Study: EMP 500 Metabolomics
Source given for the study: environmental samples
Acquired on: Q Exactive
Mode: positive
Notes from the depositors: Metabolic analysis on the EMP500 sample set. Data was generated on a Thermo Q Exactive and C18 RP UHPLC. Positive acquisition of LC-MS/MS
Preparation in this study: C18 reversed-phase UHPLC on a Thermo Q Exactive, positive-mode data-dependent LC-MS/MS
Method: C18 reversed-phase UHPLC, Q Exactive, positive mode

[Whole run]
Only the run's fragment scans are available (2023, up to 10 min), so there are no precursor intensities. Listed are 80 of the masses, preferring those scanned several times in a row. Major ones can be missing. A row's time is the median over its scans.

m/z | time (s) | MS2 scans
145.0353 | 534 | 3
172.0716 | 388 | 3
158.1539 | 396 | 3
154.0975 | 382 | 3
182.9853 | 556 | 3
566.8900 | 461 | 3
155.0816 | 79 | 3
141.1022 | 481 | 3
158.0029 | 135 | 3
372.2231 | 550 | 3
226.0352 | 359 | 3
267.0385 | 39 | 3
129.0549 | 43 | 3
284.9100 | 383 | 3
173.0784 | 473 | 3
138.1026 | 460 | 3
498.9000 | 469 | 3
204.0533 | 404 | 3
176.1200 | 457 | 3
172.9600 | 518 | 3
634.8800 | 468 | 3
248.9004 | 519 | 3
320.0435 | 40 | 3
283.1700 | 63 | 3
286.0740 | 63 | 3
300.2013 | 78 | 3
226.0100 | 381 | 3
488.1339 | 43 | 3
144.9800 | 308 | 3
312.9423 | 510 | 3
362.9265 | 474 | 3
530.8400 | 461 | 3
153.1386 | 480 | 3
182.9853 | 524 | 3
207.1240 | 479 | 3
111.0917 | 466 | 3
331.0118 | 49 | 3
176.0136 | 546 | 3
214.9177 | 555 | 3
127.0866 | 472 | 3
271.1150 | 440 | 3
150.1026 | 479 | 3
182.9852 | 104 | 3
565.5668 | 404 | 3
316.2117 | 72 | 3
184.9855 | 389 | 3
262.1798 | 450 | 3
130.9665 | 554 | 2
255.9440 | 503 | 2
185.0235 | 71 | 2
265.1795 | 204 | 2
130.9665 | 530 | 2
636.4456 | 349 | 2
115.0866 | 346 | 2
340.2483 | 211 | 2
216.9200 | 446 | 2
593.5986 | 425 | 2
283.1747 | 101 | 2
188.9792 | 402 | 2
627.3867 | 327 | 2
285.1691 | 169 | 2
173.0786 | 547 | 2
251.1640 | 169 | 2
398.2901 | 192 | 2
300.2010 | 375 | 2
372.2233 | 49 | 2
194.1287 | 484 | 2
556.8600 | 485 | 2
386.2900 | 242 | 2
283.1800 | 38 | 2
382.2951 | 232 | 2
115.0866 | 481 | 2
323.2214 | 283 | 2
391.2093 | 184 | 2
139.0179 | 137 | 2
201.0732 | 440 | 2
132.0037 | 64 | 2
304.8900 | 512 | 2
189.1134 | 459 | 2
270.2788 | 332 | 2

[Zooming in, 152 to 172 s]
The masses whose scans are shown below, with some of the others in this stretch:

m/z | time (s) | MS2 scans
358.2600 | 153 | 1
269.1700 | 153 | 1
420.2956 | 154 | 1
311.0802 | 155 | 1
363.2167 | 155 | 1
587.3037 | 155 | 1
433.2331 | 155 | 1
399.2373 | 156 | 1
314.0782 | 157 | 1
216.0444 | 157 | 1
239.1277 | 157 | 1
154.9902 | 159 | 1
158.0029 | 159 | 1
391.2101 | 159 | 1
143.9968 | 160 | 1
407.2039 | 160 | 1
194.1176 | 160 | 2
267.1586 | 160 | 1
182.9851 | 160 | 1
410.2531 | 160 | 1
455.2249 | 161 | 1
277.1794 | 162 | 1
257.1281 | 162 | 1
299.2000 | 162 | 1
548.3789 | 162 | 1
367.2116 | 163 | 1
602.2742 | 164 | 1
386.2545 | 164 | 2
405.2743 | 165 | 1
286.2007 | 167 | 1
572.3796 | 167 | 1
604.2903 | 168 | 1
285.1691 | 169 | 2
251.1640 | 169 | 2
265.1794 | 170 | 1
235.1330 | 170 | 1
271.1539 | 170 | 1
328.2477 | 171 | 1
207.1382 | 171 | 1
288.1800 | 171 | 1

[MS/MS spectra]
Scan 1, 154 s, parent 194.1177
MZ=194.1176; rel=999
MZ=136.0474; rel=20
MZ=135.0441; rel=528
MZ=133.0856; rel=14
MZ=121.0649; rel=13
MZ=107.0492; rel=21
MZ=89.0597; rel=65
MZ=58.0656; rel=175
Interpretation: C11H16NO2+; most likely C11H16NO2 as [M]+. No structure assigned. Confidence 0.87.
Fragment ions: m/z 58.0656 C3H8N+ | m/z 107.0492 C7H7O+ loss of C4H9NO | m/z 135.0441 C8H7O2+ loss of C3H9N | m/z 194.1176 C11H16NO2+ (precursor)
Candidates for C11H16NO2 [M]+, with the chance of each: (4-carboxyphenyl)methyl-trimethylazanium, C[N+](C)(C)Cc1ccc(C(=O)O)cc1: 0.57 | (3-carboxyphenyl)methyl-trimethylazanium, C[N+](C)(C)Cc1cccc(C(=O)O)c1: 0.06 | not listed: 0.37

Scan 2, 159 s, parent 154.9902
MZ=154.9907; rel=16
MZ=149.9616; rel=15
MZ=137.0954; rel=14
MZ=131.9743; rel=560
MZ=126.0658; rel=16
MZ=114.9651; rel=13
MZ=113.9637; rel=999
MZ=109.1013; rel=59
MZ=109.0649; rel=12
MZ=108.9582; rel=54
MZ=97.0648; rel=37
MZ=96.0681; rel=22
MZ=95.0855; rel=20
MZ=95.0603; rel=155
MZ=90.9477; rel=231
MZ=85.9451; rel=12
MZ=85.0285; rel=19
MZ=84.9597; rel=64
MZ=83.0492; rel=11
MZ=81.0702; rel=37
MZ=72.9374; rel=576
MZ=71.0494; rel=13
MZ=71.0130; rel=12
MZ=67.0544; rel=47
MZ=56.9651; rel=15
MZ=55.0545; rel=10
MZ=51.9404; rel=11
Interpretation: Likely inorganic or metal-containing ion. Confidence 0.80.

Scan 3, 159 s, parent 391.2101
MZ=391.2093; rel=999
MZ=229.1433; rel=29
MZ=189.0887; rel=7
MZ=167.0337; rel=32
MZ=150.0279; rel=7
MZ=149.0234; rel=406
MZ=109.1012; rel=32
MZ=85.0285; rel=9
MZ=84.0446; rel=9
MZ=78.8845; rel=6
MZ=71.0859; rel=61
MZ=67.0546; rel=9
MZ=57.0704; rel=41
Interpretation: C20H32NaO6+; most likely C20H32O6 as [M+Na]+. No structure assigned. This scan alone may not settle the call. Confidence 0.80.
Fragment ions: m/z 57.0704 C4H9+ | m/z 71.0859 C5H11+ | m/z 109.1012 C8H13+ | m/z 149.0234 C8H5O3+ | m/z 167.0337 C8H7O4+ | m/z 229.1433 C12H21O4+ | m/z 391.2093 C20H32NaO6+ (precursor)

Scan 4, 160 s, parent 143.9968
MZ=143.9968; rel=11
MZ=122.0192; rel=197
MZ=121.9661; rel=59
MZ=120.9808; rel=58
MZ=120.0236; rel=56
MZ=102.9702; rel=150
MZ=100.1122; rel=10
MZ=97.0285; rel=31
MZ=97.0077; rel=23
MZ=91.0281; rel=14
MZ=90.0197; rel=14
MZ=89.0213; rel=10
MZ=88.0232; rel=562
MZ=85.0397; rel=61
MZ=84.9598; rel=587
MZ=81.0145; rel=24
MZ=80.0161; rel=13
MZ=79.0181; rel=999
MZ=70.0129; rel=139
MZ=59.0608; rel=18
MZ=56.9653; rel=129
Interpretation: Small ions: 79.0181 C5H3O+.

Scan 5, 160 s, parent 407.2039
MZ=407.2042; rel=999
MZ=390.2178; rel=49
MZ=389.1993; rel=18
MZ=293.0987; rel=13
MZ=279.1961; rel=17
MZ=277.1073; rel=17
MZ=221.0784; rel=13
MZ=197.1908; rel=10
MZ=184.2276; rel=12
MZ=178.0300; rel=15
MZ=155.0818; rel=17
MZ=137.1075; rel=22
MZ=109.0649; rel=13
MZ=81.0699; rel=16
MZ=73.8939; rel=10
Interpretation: Tentative composition C20H32NaO7+. This scan alone may not settle the call.

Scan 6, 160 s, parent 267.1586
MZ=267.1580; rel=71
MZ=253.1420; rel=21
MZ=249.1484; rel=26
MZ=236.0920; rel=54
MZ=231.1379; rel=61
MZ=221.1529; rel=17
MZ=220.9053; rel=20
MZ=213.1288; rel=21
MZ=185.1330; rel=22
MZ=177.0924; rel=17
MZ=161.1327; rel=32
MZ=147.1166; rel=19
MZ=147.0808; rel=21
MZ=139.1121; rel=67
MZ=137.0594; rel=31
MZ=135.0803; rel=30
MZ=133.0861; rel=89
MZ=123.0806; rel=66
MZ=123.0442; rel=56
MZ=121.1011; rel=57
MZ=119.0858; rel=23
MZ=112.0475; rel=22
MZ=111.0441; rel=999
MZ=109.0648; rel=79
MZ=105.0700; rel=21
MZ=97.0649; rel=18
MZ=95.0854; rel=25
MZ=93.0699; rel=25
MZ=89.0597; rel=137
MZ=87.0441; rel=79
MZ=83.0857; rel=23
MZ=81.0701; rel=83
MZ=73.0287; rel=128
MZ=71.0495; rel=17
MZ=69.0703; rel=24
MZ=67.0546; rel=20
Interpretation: The ion is C15H23O4+. Confidence 0.99.
Fragment ions: m/z 73.0287 C3H5O2+ | m/z 81.0701 C6H9+ | m/z 87.0441 C4H7O2+ | m/z 109.0648 C7H9O+ | m/z 111.0441 C6H7O2+ | m/z 121.1011 C9H13+ | m/z 123.0442 C7H7O2+ | m/z 123.0806 C8H11O+ | m/z 139.1121 C9H15O+ | m/z 231.1379 C15H19O2+ loss of 2 H2O | m/z 267.1580 C15H23O4+ (precursor)

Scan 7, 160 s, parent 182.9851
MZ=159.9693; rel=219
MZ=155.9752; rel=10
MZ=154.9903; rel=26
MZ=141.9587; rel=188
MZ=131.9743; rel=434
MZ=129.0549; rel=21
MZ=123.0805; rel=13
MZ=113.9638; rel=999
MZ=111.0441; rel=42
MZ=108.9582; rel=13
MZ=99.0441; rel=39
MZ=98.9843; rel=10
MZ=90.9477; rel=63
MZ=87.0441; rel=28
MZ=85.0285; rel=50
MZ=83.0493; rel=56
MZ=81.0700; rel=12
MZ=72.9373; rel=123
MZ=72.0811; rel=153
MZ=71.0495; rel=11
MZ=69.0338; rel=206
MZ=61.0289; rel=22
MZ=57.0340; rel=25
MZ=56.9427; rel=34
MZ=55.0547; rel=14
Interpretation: Likely inorganic or metal-containing ion. Confidence 0.80.

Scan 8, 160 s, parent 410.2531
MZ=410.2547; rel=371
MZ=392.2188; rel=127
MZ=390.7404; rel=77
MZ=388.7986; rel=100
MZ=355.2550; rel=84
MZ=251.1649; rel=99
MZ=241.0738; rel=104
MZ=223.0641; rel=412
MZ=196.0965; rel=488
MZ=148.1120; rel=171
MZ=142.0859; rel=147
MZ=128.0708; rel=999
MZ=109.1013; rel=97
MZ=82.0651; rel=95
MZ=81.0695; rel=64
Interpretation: Tentative formulas, best first: C22H36NO6+, score 0.54. If C22H36NO6+: peaks explained: 251.1649 C15H23O3+, 196.0965 C10H14NO3+, 109.1013 C8H13+, 81.0695 C6H9+.

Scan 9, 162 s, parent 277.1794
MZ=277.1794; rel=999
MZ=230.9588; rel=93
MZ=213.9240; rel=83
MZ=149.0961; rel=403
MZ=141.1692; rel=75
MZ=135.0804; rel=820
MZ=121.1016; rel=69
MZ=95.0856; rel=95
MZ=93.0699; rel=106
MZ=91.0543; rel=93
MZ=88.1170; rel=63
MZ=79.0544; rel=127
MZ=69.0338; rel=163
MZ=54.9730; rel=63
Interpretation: The ion is C17H25O3+. Confidence 0.96.
Fragment ions: m/z 69.0338 C4H5O+ | m/z 79.0544 C6H7+ | m/z 91.0543 C7H7+ | m/z 93.0699 C7H9+ | m/z 95.0856 C7H11+ | m/z 121.1016 C9H13+ | m/z 135.0804 C9H11O+ | m/z 149.0961 C10H13O+ | m/z 277.1794 C17H25O3+ (precursor)
Candidates for C17H24O3 [M+H]+, with the chance of each: C=CCC1=C(C)C(OC(=O)C2C(C)(C)C2(C)C)CC1=O: 0.13 | CCOC(=O)C=C(C)C=CC1C(C)=CC(=O)CC1(C)C: 0.07 | CC(C=CC12OC1(C)CC(O)CC2(C)C)=CC=CC=O: 0.03 | not listed: 0.77

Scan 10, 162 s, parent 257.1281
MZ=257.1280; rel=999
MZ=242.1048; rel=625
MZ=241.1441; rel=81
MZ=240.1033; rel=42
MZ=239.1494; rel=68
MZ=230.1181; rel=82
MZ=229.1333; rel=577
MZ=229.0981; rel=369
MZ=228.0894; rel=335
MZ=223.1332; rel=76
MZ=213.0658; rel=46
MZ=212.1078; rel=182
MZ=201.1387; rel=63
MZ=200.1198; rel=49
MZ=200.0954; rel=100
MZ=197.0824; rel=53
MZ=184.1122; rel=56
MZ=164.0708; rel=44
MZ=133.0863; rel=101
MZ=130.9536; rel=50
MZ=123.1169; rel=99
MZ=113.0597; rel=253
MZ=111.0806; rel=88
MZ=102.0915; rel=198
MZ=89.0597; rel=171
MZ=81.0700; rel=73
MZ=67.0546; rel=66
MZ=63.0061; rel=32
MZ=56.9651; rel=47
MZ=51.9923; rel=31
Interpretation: The ion is C15H17N2O2+. Confidence 1.00.
Fragment ions: m/z 67.0546 C5H7+ | m/z 81.0700 C6H9+ | m/z 102.0915 C5H12NO+ | m/z 111.0806 C7H11O+ | m/z 113.0597 C6H9O2+ | m/z 164.0708 C9H10NO2+ loss of C6H7N | m/z 184.1122 C13H14N+ loss of C2H3NO2 | m/z 200.0954 C12H12N2O+• | m/z 201.1387 C13H17N2+ loss of C2O2 | m/z 212.1078 C14H14NO+ loss of CH3NO | m/z 213.0658 C12H9N2O2+ loss of C3H8 | m/z 228.0894 C13H12N2O2+• | m/z 229.0981 C13H13N2O2+ loss of C2H4 | m/z 229.1333 C14H17N2O+ loss of CO | m/z 230.1181 C14H16NO2+ loss of HCN | m/z 240.1033 C15H14NO2+ loss of NH3 | m/z 242.1048 C14H14N2O2+• | m/z 257.1280 C15H17N2O2+ (precursor)

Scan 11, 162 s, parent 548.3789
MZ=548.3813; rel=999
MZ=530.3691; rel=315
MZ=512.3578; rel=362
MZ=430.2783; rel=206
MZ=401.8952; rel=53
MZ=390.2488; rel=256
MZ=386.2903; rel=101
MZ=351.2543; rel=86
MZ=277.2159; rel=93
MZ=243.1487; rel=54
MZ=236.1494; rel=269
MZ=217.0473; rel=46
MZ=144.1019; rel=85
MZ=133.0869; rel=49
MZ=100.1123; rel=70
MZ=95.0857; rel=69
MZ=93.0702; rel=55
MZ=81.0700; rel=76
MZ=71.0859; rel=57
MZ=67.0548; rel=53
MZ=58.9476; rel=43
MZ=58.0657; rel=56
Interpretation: C28H54NO9+; most likely C28H53NO9 as [M+H]+. No structure assigned. Confidence 0.91.
Fragment ions: m/z 58.0657 C3H8N+ | m/z 67.0548 C5H7+ | m/z 71.0859 C5H11+ | m/z 81.0700 C6H9+ | m/z 93.0702 C7H9+ | m/z 95.0857 C7H11+ | m/z 100.1123 C6H14N+ | m/z 133.0869 C6H13O3+ | m/z 144.1019 C7H14NO2+ | m/z 236.1494 C10H22NO5+ | m/z 277.2159 C18H29O2+ | m/z 386.2903 C21H40NO5+ | m/z 390.2488 C19H36NO7+ | m/z 430.2783 C22H40NO7+ | m/z 512.3578 C28H50NO7+ loss of 2 H2O | m/z 530.3691 C28H52NO8+ loss of H2O | m/z 548.3813 C28H54NO9+ (precursor)

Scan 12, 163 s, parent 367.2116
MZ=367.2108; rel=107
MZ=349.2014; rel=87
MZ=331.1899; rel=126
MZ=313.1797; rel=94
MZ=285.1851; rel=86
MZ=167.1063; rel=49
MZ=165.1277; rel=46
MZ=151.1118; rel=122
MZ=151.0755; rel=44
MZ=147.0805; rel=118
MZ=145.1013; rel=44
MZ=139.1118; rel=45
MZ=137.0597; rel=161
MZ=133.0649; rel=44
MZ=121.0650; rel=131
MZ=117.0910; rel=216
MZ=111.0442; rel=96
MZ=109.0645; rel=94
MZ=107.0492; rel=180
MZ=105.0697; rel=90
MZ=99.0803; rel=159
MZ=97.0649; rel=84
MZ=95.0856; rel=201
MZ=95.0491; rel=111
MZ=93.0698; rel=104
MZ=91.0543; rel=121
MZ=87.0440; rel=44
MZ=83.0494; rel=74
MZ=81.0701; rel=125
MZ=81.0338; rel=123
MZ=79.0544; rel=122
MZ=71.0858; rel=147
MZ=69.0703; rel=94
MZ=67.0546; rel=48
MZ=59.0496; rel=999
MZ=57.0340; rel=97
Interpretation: The ion is C20H31O6+. Confidence 0.99.
Fragment ions: m/z 57.0340 C3H5O+ | m/z 59.0496 C3H7O+ | m/z 67.0546 C5H7+ | m/z 69.0703 C5H9+ | m/z 71.0858 C5H11+ | m/z 79.0544 C6H7+ | m/z 81.0338 C5H5O+ | m/z 81.0701 C6H9+ | m/z 83.0494 C5H7O+ | m/z 87.0440 C4H7O2+ | m/z 91.0543 C7H7+ | m/z 93.0698 C7H9+ | m/z 95.0491 C6H7O+ | m/z 95.0856 C7H11+ | m/z 97.0649 C6H9O+ | m/z 99.0803 C6H11O+ | m/z 105.0697 C8H9+ | m/z 107.0492 C7H7O+ | m/z 109.0645 C7H9O+ | m/z 111.0442 C6H7O2+ | m/z 117.0910 C6H13O2+ | m/z 121.0650 C8H9O+ | m/z 133.0649 C9H9O+ | m/z 137.0597 C8H9O2+ | m/z 139.1118 C9H15O+ | m/z 145.1013 C11H13+ | m/z 147.0805 C10H11O+ | m/z 151.0755 C9H11O2+ | m/z 151.1118 C10H15O+ | m/z 165.1277 C11H17O+ | m/z 167.1063 C10H15O2+ | m/z 285.1851 C19H25O2+ | m/z 313.1797 C20H25O3+ loss of 3 H2O | m/z 331.1899 C20H27O4+ loss of 2 H2O | m/z 349.2014 C20H29O5+ loss of H2O | m/z 367.2108 C20H31O6+ (precursor)

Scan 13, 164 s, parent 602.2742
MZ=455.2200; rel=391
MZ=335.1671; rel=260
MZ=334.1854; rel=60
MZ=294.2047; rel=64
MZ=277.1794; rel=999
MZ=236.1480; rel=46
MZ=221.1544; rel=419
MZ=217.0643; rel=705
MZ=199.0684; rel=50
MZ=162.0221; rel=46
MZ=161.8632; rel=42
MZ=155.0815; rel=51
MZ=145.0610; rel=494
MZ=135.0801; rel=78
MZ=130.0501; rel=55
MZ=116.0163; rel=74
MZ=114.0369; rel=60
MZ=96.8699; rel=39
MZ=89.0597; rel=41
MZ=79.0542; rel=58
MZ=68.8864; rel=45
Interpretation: Small ions: 130.0501 C5H8NO3+, 79.0542 C6H7+.

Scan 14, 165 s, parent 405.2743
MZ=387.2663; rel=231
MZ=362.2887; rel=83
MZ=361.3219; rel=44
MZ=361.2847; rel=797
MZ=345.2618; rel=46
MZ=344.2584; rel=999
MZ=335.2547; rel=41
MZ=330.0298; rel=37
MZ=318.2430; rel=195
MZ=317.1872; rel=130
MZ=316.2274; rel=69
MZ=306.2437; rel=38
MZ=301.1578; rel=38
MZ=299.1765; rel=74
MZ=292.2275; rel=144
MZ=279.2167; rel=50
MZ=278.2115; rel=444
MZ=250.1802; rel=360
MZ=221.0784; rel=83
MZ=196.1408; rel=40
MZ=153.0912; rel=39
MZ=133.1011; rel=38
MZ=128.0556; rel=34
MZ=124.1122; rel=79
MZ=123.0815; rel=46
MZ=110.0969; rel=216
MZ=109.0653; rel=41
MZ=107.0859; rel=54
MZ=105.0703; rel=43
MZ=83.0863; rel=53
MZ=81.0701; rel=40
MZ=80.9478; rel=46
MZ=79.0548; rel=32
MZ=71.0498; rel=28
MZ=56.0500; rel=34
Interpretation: Tentative composition C23H37N2O4+. Confidence 0.83.
Fragment ions: m/z 83.0863 C6H11+ | m/z 105.0703 C8H9+ | m/z 107.0859 C8H11+ | m/z 109.0653 C7H9O+ | m/z 110.0969 C7H12N+ | m/z 123.0815 C8H11O+ | m/z 124.1122 C8H14N+ | m/z 250.1802 C15H24NO2+ | m/z 278.2115 C17H28NO2+ | m/z 292.2275 C18H30NO2+ | m/z 316.2274 C20H30NO2+ loss of C3H7NO2 | m/z 317.1872 C18H25N2O3+ loss of C5H12O | m/z 318.2430 C20H32NO2+ loss of C3H5NO2 | m/z 344.2584 C22H34NO2+ loss of CH3NO2 | m/z 361.2847 C22H37N2O2+ loss of CO2 | m/z 387.2663 C23H35N2O3+ loss of H2O

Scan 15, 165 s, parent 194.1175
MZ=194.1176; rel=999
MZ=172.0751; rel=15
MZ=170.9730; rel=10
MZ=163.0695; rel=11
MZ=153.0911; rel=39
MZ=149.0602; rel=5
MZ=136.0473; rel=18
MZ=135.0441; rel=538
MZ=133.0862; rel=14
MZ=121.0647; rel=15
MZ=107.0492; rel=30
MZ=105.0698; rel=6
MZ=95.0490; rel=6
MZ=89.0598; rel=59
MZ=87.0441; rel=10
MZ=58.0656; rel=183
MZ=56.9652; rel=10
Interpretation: C11H16NO2+; most likely C11H16NO2 as [M]+. No structure assigned. Confidence 0.86.
Fragment ions: m/z 58.0656 C3H8N+ | m/z 107.0492 C7H7O+ loss of C4H9NO | m/z 135.0441 C8H7O2+ loss of C3H9N | m/z 153.0911 C9H13O2+ loss of C2H3N | m/z 194.1176 C11H16NO2+ (precursor)
Candidates for C11H16NO2 [M]+, with the chance of each: (4-carboxyphenyl)methyl-trimethylazanium, C[N+](C)(C)Cc1ccc(C(=O)O)cc1: 0.57 | (3-carboxyphenyl)methyl-trimethylazanium, C[N+](C)(C)Cc1cccc(C(=O)O)c1: 0.06 | not listed: 0.37

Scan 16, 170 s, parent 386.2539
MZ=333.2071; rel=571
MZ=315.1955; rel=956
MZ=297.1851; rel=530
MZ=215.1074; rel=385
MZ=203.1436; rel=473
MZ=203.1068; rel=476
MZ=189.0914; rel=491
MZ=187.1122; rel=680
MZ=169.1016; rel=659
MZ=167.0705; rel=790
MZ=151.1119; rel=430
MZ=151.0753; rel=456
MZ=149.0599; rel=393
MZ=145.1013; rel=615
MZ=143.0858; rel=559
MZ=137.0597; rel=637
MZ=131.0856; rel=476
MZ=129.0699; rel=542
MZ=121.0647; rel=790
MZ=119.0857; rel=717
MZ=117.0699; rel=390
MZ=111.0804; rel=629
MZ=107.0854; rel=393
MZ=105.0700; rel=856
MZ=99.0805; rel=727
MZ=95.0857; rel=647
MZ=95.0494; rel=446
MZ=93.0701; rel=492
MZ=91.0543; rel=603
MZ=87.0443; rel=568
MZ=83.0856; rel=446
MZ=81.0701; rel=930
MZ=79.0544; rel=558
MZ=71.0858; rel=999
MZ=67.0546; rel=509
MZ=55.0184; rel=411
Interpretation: Elutes with scan 3, and together they fit one molecule, C20H32O6, as [M+Na]+ there and [M+NH4]+ here. That would make the ion C20H36NO6+.
Fragment ions: m/z 55.0184 C3H3O+ | m/z 67.0546 C5H7+ | m/z 71.0858 C5H11+ | m/z 79.0544 C6H7+ | m/z 81.0701 C6H9+ | m/z 83.0856 C6H11+ | m/z 87.0443 C4H7O2+ | m/z 91.0543 C7H7+ | m/z 93.0701 C7H9+ | m/z 95.0494 C6H7O+ | m/z 95.0857 C7H11+ | m/z 99.0805 C6H11O+ | m/z 105.0700 C8H9+ | m/z 107.0854 C8H11+ | m/z 111.0804 C7H11O+ | m/z 117.0699 C9H9+ | m/z 119.0857 C9H11+ | m/z 121.0647 C8H9O+ | m/z 129.0699 C10H9+ | m/z 131.0856 C10H11+ | m/z 137.0597 C8H9O2+ | m/z 143.0858 C11H11+ | m/z 145.1013 C11H13+ | m/z 149.0599 C9H9O2+ | m/z 151.0753 C9H11O2+ | m/z 151.1119 C10H15O+ | m/z 167.0705 C9H11O3+ | m/z 169.1016 C13H13+ | m/z 187.1122 C13H15O+ | m/z 189.0914 C12H13O2+ | m/z 203.1068 C13H15O2+ | m/z 203.1436 C14H19O+ | m/z 297.1851 C20H25O2+ | m/z 315.1955 C20H27O3+ | m/z 333.2071 C20H29O4+ loss of 2 H2O + NH3

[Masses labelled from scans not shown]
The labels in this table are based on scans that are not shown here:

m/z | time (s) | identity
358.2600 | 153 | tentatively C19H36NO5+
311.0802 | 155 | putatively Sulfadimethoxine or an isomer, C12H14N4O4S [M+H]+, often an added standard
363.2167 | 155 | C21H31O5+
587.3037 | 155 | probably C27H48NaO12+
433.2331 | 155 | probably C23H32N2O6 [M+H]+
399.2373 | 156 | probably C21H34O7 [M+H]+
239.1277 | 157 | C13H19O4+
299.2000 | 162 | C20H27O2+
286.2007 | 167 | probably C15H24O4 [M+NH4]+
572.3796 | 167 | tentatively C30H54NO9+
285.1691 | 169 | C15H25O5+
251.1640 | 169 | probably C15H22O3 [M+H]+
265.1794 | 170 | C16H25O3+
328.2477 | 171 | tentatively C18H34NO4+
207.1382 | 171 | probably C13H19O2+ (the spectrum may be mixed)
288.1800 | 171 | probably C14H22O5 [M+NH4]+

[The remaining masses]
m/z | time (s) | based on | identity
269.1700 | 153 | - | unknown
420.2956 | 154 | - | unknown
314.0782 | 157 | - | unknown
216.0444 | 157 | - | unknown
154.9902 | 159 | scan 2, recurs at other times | probably an inorganic or metal-containing ion (perhaps background, or a peak's tail)
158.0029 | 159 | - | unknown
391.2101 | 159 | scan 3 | probably C20H32O6 [M+Na]+
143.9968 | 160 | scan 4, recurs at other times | unknown (perhaps background, or a peak's tail)
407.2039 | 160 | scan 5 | tentatively C20H32NaO7+
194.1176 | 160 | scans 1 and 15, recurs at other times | probably C11H16NO2 [M]+ (perhaps background, or a peak's tail)
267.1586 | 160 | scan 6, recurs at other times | C15H23O4+ (perhaps background, or a peak's tail)
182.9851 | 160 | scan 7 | probably an inorganic or metal-containing ion
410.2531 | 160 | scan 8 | unknown
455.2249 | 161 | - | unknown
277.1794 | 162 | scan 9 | C17H25O3+
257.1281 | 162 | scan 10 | C15H17N2O2+
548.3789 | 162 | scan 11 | probably C28H53NO9 [M+H]+
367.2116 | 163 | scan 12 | C20H31O6+
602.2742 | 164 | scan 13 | unknown
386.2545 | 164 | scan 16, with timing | probably [M+NH4]+ of the molecule that gives 391.2101 (C20H32O6)
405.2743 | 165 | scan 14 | tentatively C23H37N2O4+
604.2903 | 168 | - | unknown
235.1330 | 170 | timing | probably [M+H-2H2O]+ of the molecule that gives 288.1800 (C14H22O5)
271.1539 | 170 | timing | probably [M+H]+ of the molecule that gives 288.1800 (C14H22O5)

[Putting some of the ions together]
- At 159 s, 2 masses probably come from one molecule, C20H32O6: 391.2101 [M+Na]+ and 386.2545 [M+NH4]+.
- At 171 s, 3 masses probably come from one molecule, C14H22O5: 288.1800 [M+NH4]+, 271.1539 [M+H]+ and 235.1330 [M+H-2H2O]+.